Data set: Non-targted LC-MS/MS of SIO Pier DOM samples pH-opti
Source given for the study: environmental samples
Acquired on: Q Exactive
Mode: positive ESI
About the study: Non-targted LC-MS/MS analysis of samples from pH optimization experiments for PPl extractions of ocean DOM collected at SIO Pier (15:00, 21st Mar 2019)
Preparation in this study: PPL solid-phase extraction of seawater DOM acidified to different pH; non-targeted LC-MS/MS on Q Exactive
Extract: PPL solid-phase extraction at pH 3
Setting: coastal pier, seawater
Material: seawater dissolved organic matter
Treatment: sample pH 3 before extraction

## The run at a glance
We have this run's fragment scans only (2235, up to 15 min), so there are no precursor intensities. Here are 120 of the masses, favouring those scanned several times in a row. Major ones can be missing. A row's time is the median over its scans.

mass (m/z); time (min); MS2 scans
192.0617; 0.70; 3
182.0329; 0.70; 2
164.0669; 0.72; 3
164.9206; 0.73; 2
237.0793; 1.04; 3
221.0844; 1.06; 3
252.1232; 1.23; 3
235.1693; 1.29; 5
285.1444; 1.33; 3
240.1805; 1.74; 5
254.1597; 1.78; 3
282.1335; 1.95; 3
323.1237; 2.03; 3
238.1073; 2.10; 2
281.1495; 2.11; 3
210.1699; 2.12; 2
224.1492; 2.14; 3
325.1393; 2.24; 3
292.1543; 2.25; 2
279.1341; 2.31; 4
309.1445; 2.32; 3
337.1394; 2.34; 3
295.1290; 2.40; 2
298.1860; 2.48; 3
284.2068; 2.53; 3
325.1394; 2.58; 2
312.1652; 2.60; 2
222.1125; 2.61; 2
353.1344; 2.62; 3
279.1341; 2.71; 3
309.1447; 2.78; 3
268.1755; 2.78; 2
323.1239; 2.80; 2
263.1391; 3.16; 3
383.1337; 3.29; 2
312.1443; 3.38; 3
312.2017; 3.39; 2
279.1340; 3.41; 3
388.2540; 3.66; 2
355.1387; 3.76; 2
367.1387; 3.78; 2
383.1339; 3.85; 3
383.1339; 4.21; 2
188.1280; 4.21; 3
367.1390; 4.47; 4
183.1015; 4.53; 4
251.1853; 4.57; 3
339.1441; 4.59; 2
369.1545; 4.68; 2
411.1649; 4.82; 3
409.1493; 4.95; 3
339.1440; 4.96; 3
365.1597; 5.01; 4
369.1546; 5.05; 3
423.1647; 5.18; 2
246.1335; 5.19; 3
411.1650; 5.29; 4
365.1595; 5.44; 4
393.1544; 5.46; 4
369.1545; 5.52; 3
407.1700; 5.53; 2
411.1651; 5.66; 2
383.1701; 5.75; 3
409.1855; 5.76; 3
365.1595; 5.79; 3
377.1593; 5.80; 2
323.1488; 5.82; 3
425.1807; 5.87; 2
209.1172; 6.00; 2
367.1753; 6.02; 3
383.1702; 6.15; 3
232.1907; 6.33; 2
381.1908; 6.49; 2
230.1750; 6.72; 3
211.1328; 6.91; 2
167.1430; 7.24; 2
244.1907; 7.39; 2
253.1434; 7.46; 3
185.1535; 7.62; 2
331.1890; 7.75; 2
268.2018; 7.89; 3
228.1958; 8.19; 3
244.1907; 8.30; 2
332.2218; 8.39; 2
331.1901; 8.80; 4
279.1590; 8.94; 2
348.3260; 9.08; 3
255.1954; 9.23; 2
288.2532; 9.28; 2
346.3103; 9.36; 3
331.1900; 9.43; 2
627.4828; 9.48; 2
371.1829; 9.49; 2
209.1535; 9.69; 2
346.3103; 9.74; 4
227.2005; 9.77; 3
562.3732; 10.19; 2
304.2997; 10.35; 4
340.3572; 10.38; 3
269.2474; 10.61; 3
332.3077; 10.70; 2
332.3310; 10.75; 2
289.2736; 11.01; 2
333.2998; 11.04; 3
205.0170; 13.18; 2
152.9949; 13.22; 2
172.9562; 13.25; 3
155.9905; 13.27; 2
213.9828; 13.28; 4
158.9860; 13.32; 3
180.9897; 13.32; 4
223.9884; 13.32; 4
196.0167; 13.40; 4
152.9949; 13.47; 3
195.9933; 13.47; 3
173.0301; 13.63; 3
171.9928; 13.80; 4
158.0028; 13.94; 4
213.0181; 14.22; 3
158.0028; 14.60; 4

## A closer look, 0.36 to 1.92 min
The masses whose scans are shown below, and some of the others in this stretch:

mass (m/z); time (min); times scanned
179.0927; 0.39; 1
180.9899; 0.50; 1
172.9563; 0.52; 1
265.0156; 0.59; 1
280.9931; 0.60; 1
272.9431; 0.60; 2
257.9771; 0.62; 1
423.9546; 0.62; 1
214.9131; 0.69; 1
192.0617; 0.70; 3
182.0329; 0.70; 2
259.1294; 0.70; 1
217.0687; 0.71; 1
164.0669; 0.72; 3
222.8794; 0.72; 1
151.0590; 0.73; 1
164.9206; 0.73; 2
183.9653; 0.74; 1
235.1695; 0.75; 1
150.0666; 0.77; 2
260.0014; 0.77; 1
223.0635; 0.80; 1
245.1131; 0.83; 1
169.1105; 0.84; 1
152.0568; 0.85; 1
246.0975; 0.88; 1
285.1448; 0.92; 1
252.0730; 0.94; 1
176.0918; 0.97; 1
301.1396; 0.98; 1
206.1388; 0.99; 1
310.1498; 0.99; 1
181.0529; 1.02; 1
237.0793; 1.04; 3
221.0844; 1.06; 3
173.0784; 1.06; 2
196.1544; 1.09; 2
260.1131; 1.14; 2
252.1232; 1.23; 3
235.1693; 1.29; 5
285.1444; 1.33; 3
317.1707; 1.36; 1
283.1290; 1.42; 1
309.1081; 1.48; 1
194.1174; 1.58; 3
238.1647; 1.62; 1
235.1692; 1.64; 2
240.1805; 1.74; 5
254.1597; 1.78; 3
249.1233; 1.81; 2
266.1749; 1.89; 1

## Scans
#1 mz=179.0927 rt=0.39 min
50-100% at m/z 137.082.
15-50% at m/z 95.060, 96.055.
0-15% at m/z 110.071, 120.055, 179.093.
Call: C8H11N4O+; most likely C8H10N4O as [M+H]+. No structure assigned.
Annotated peaks: 179.093: precursor | 137.082: C6H9N4+ loss of C2H2O | 120.055: C6H6N3+ loss of C2H5NO | 110.071: C5H8N3+ loss of C3H3NO | 96.055: C4H6N3+ loss of C4H5NO | 95.060: C5H7N2+ loss of C3H4N2O

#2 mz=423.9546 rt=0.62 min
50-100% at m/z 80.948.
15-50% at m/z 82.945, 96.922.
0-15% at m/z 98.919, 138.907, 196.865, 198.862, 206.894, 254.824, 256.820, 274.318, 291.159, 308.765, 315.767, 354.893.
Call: Reads as inorganic or metal-containing ion.

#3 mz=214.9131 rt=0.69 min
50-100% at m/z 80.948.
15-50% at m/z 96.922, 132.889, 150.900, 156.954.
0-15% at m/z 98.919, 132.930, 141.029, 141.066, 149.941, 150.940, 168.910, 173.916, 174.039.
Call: Reads as inorganic or metal-containing ion.

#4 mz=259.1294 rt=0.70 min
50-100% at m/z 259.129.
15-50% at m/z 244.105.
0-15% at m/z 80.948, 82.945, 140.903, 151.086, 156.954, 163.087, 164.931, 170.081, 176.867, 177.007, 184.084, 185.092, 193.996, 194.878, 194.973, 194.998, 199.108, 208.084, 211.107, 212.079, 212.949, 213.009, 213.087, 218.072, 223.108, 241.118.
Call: C11H19N2O5+; most likely C11H18N2O5 as [M+H]+. No structure assigned.
Annotated peaks: 259.129: precursor | 244.105: C10H16N2O5+• | 241.118: C11H17N2O4+ loss of H2O | 223.108: C11H15N2O3+ loss of 2 H2O | 213.087: C9H13N2O4+ loss of C2H6O | 212.079: C9H12N2O4+• | 211.107: C10H15N2O3+ loss of CH4O2 | 199.108: C9H15N2O3+ loss of C2H4O2 | 185.092: C8H13N2O3+ loss of C3H6O2 | 184.084: C8H12N2O3+• | 170.081: C8H12NO3+ loss of C3H7NO2 | 163.087: C9H11N2O+
Possible structures for C11H18N2O5 [M+H]+ (probability): aplysiapalythine C, CN=C1CC(O)(CO)CC(NCC(=O)O)=C1OC, p=0.17 | COC1=C(NC=C(O)CO)CC(O)(CO)CC1=N (in silico), p=0.05 | not listed, p=0.78

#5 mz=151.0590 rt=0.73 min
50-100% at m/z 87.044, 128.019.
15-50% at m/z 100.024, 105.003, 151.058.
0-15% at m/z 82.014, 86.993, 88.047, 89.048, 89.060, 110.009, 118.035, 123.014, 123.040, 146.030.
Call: Mass differences fit CH2O2 + H2O to 87.044. By mass alone: 87.044 C4H7O2+. No formula scored well. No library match.

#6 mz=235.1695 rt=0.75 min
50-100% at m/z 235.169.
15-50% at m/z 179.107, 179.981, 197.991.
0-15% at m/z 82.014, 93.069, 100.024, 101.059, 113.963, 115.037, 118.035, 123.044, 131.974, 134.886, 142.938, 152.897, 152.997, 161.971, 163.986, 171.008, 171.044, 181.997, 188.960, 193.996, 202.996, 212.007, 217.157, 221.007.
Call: Best ion formula, uncertain: C15H23O2+. A better scan would help confirm this.

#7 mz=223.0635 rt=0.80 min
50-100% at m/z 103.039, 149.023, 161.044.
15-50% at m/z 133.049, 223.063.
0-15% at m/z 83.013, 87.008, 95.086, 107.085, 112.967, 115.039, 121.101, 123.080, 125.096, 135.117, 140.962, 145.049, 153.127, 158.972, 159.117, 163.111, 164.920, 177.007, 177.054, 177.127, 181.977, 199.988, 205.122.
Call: By mass alone: 161.044 C6H9O5+, 145.049 C6H9O4+, 133.049 C5H9O4+, 103.039 C4H7O3+, 87.008 C3H3O3+. No formula scored well. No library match.

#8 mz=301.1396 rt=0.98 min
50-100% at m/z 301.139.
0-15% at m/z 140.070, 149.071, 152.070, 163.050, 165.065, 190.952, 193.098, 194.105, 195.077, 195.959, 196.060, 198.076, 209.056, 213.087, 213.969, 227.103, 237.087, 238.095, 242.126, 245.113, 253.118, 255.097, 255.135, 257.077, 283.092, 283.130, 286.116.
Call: C13H21N2O6+; most likely C13H20N2O6 as [M+H]+. No structure assigned.
Annotated peaks: 301.139: precursor | 286.116: C12H18N2O6+• | 257.077: C10H13N2O6+ loss of C3H8 | 255.097: C11H15N2O5+ loss of C2H6O | 253.118: C12H17N2O4+ loss of CH4O2 | 245.113: C10H17N2O5+ loss of C3H4O | 242.126: C11H18N2O4+• | 237.087: C11H13N2O4+ | 227.103: C10H15N2O4+ loss of C3H6O2 | 213.087: C9H13N2O4+ loss of C4H8O2 | 198.076: C9H12NO4+ | 196.060: C9H10NO4+ | 195.077: C9H11N2O3+ | 193.098: C10H13N2O2+ | 165.065: C8H9N2O2+ | 163.050: C8H7N2O2+ | 152.070: C8H10NO2+ | 149.071: C8H9N2O+ | 140.070: C7H10NO2+

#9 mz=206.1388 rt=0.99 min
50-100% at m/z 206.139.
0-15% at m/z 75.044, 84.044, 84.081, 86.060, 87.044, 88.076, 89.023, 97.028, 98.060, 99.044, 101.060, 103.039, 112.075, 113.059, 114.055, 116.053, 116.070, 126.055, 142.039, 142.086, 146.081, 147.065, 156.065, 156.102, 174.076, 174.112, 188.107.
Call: Ion formula C9H20NO4+; adduct and structure open.
Annotated peaks: 206.139: precursor | 174.112: C8H16NO3+ loss of CH4O | 156.102: C8H14NO2+ | 147.065: C6H11O4+ loss of C3H9N | 146.081: C6H12NO3+ loss of C3H8O | 142.086: C7H12NO2+ | 126.055: C6H8NO2+ | 116.070: C5H10NO2+ loss of C4H10O2 | 113.059: C6H9O2+ | 112.075: C6H10NO+ | 103.039: C4H7O3+ | 101.060: C5H9O2+ | 99.044: C5H7O2+ | 98.060: C5H8NO+ | 97.028: C5H5O2+ | 89.023: C3H5O3+ | 88.076: C4H10NO+ | 87.044: C4H7O2+ | 86.060: C4H8NO+ | 84.081: C5H10N+ | 84.044: C4H6NO+ | 75.044: C3H7O2+

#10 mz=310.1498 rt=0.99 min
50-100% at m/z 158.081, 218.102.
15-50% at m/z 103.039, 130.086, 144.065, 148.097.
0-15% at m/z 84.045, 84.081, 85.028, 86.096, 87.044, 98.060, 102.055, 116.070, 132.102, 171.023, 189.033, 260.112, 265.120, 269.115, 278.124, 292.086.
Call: C12H24NO8+; most likely C12H23NO8 as [M+H]+. No structure assigned.
Annotated peaks: 278.124: C11H20NO7+ loss of CH4O | 218.102: C9H16NO5+ loss of C3H8O3 | 158.081: C7H12NO3+ | 148.097: C6H14NO3+ | 144.065: C6H10NO3+ | 132.102: C6H14NO2+ | 130.086: C6H12NO2+ | 116.070: C5H10NO2+ | 103.039: C4H7O3+ | 98.060: C5H8NO+ | 86.096: C5H12N+
Possible structures for C12H23NO8 [M+H]+ (probability): COC1OC(CC2(CO)NCC(O)C2O)C(O)C(O)C1O, p=0.07 | COC1OC(CN2CC(O)C(O)C2CO)C(O)C(O)C1O, p=0.05 | not listed, p=0.88

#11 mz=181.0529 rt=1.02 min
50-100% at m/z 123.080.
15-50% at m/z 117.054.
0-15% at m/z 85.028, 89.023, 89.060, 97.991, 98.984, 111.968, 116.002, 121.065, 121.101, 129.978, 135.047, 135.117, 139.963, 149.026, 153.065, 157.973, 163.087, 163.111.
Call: Ion formula C6H13O4S+; adduct and structure open. A better scan would help confirm this. Much of the strong signal is not assigned to this ion.

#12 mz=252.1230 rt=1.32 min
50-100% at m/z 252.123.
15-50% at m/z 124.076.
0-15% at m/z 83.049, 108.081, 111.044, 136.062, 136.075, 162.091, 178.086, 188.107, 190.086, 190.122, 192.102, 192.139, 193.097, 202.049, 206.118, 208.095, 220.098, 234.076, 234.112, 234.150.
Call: Ion formula C13H18NO4+; adduct and structure open.
Annotated peaks: 252.123: precursor | 234.112: C13H16NO3+ loss of H2O | 206.118: C12H16NO2+ loss of CH2O2 | 192.102: C11H14NO2+ loss of C2H4O2 | 190.086: C11H12NO2+ loss of C2H6O2 | 188.107: C12H14NO+ loss of CH2O2 + H2O | 178.086: C10H12NO2+ loss of C3H6O2 | 162.091: C10H12NO+ loss of C3H6O3 | 124.076: C7H10NO+ | 111.044: C6H7O2+ | 108.081: C7H10N+ | 83.049: C5H7O+

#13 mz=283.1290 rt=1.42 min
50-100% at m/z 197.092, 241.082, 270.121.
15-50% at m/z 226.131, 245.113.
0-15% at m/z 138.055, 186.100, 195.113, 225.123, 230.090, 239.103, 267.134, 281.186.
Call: C13H19N2O5+; most likely C13H18N2O5 as [M+H]+. No structure assigned.
Annotated peaks: 270.121: C12H18N2O5+• | 245.113: C10H17N2O5+ loss of C3H2 | 241.082: C10H13N2O5+ loss of C3H6 | 239.103: C11H15N2O4+ loss of C2H4O | 226.131: C11H18N2O3+• | 197.092: C9H13N2O3+ loss of C4H6O2 | 195.113: C10H15N2O2+ loss of C3H4O3

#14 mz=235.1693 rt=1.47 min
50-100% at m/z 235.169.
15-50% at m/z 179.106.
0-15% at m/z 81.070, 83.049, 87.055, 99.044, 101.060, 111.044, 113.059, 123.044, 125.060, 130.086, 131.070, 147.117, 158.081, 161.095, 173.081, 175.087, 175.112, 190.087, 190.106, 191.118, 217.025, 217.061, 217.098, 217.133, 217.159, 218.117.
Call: Ion formula C15H23O2+; adduct and structure open.
Annotated peaks: 235.169: precursor | 179.106: C11H15O2+ loss of C4H8 | 175.112: C12H15O+ loss of C3H8O | 161.095: C11H13O+ loss of C4H10O | 123.044: C7H7O2+ | 113.059: C6H9O2+ | 111.044: C6H7O2+ | 101.060: C5H9O2+ | 99.044: C5H7O2+ | 83.049: C5H7O+

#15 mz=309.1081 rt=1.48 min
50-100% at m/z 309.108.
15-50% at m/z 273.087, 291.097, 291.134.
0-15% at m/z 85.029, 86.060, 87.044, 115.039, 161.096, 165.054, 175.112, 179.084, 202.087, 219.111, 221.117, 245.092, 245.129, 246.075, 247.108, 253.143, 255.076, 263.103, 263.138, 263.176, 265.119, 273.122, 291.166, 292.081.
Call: C14H17N2O6+; most likely C14H16N2O6 as [M+H]+. No structure assigned. A better scan would help confirm this.
Annotated peaks: 309.108: precursor | 292.081: C14H14NO6+ loss of NH3 | 291.097: C14H15N2O5+ loss of H2O | 273.087: C14H13N2O4+ loss of 2 H2O | 263.103: C13H15N2O4+ loss of CH2O2 | 255.076: C14H11N2O3+ loss of 3 H2O | 247.108: C13H15N2O3+ loss of CH2O3 | 246.075: C13H12NO4+ loss of CH5NO2 | 245.092: C13H13N2O3+ loss of CH2O2 + H2O | 221.117: C13H17O3+ loss of CN2O3 | 202.087: C12H12NO2+ | 175.112: C12H15O+ | 165.054: C9H9O3+ | 161.096: C11H13O+ | 115.039: C5H7O3+ | 87.044: C4H7O2+ | 86.060: C4H8NO+ | 85.029: C4H5O2+

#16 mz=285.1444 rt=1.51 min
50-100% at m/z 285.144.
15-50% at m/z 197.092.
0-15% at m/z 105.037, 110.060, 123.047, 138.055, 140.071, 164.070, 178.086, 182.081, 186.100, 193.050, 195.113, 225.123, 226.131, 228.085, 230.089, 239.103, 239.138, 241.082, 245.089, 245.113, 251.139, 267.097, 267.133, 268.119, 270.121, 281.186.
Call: C13H21N2O5+; most likely C13H20N2O5 as [M+H]+. No structure assigned. Likely class: Carboxylic acids and derivatives.
Annotated peaks: 285.144: precursor | 270.121: C12H18N2O5+• | 267.133: C13H19N2O4+ loss of H2O | 245.113: C10H17N2O5+ loss of C3H4 | 241.082: C10H13N2O5+ loss of C3H8 | 239.138: C12H19N2O3+ loss of CH2O2 | 239.103: C11H15N2O4+ loss of C2H6O | 226.131: C11H18N2O3+• | 197.092: C9H13N2O3+ loss of C4H8O2 | 195.113: C10H15N2O2+ loss of C3H6O3 | 138.055: C7H8NO2+
Possible structures for C13H20N2O5 [M+H]+ (probability): Palythene, CC=CNC1=C(OC)C(=NCC(=O)O)CC(O)(CO)C1, p=0.49 | not listed, p=0.51

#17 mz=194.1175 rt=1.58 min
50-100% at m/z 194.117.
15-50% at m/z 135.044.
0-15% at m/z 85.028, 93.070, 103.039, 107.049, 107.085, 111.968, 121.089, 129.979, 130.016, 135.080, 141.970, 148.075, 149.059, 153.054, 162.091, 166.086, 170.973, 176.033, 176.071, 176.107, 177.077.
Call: C11H16NO2+; most likely C11H15NO2 as [M+H]+. No structure assigned.
Annotated peaks: 194.117: precursor | 176.107: C11H14NO+ loss of H2O | 166.086: C9H12NO2+ loss of C2H4 | 162.091: C10H12NO+ loss of CH4O | 149.059: C9H9O2+ loss of C2H7N | 148.075: C9H10NO+ loss of C2H6O | 135.080: C9H11O+ loss of C2H5NO | 135.044: C8H7O2+ loss of C3H9N | 121.089: C8H11N+• | 107.085: C8H11+ loss of C3H5NO2 | 107.049: C7H7O+ loss of C4H9NO | 93.070: C7H9+ | 85.028: C4H5O2+

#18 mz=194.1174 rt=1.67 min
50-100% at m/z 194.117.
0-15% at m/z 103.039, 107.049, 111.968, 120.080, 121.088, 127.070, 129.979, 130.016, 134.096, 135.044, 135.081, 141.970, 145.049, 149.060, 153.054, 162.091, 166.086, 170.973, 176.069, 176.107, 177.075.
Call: C11H16NO2+; most likely C11H15NO2 as [M+H]+. No structure assigned.
Annotated peaks: 194.117: precursor | 176.107: C11H14NO+ loss of H2O | 166.086: C9H12NO2+ loss of C2H4 | 162.091: C10H12NO+ loss of CH4O | 149.060: C9H9O2+ loss of C2H7N | 135.081: C9H11O+ loss of C2H5NO | 135.044: C8H7O2+ loss of C3H9N | 134.096: C9H12N+ loss of C2H4O2 | 121.088: C8H11N+• | 120.080: C8H10N+ loss of C3H6O2 | 107.049: C7H7O+ loss of C4H9NO

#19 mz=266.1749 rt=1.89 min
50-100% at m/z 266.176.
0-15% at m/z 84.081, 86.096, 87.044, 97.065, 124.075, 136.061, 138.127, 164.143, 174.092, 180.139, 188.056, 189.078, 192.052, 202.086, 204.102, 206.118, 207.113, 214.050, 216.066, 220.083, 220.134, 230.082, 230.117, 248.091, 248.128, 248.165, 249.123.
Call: Best ion formula, uncertain: C15H24NO3+. The call may need more than this one scan.

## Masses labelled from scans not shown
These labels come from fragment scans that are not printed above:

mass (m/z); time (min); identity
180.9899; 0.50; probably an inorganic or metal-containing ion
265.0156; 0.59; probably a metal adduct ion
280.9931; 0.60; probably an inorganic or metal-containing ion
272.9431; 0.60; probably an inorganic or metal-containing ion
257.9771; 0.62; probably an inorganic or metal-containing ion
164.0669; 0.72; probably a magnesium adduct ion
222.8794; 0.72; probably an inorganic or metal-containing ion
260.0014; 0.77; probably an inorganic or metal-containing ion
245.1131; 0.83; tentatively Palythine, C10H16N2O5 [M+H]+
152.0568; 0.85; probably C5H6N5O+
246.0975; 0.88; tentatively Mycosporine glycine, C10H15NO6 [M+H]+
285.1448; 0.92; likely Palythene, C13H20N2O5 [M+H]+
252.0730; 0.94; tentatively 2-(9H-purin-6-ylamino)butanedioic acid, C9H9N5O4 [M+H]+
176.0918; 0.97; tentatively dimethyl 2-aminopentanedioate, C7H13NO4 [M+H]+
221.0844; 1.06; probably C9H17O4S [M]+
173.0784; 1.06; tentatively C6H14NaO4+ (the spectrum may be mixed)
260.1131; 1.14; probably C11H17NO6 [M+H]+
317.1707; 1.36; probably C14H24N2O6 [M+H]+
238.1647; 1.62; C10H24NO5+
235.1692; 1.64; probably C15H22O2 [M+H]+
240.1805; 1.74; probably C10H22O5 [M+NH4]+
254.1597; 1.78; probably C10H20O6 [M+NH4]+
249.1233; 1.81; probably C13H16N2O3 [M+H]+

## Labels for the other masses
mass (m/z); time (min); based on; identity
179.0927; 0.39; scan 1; probably C8H10N4O [M+H]+
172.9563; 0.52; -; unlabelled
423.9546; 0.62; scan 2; probably an inorganic or metal-containing ion
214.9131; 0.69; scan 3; probably an inorganic or metal-containing ion
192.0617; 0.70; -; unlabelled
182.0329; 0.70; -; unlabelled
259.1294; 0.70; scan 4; probably C11H18N2O5 [M+H]+
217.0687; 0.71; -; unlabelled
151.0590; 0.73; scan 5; unlabelled
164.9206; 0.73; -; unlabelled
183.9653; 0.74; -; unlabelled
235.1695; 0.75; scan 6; tentatively C15H23O2+
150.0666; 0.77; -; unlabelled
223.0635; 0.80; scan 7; unlabelled
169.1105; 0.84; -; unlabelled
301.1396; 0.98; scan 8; probably C13H20N2O6 [M+H]+
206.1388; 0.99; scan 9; C9H20NO4+
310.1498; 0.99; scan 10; probably C12H23NO8 [M+H]+
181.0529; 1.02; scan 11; probably C6H13O4S+ (the spectrum may be mixed)
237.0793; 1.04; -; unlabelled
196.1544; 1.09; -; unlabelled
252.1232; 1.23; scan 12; C13H18NO4+
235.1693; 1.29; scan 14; C15H23O2+
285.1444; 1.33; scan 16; probably C13H20N2O5 [M+H]+
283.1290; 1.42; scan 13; probably C13H18N2O5 [M+H]+
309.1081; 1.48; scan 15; probably C14H16N2O6 [M+H]+
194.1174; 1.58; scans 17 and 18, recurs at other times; probably C11H15NO2 [M+H]+ (perhaps background, or a peak's tail)
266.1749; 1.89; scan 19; tentatively C15H24NO3+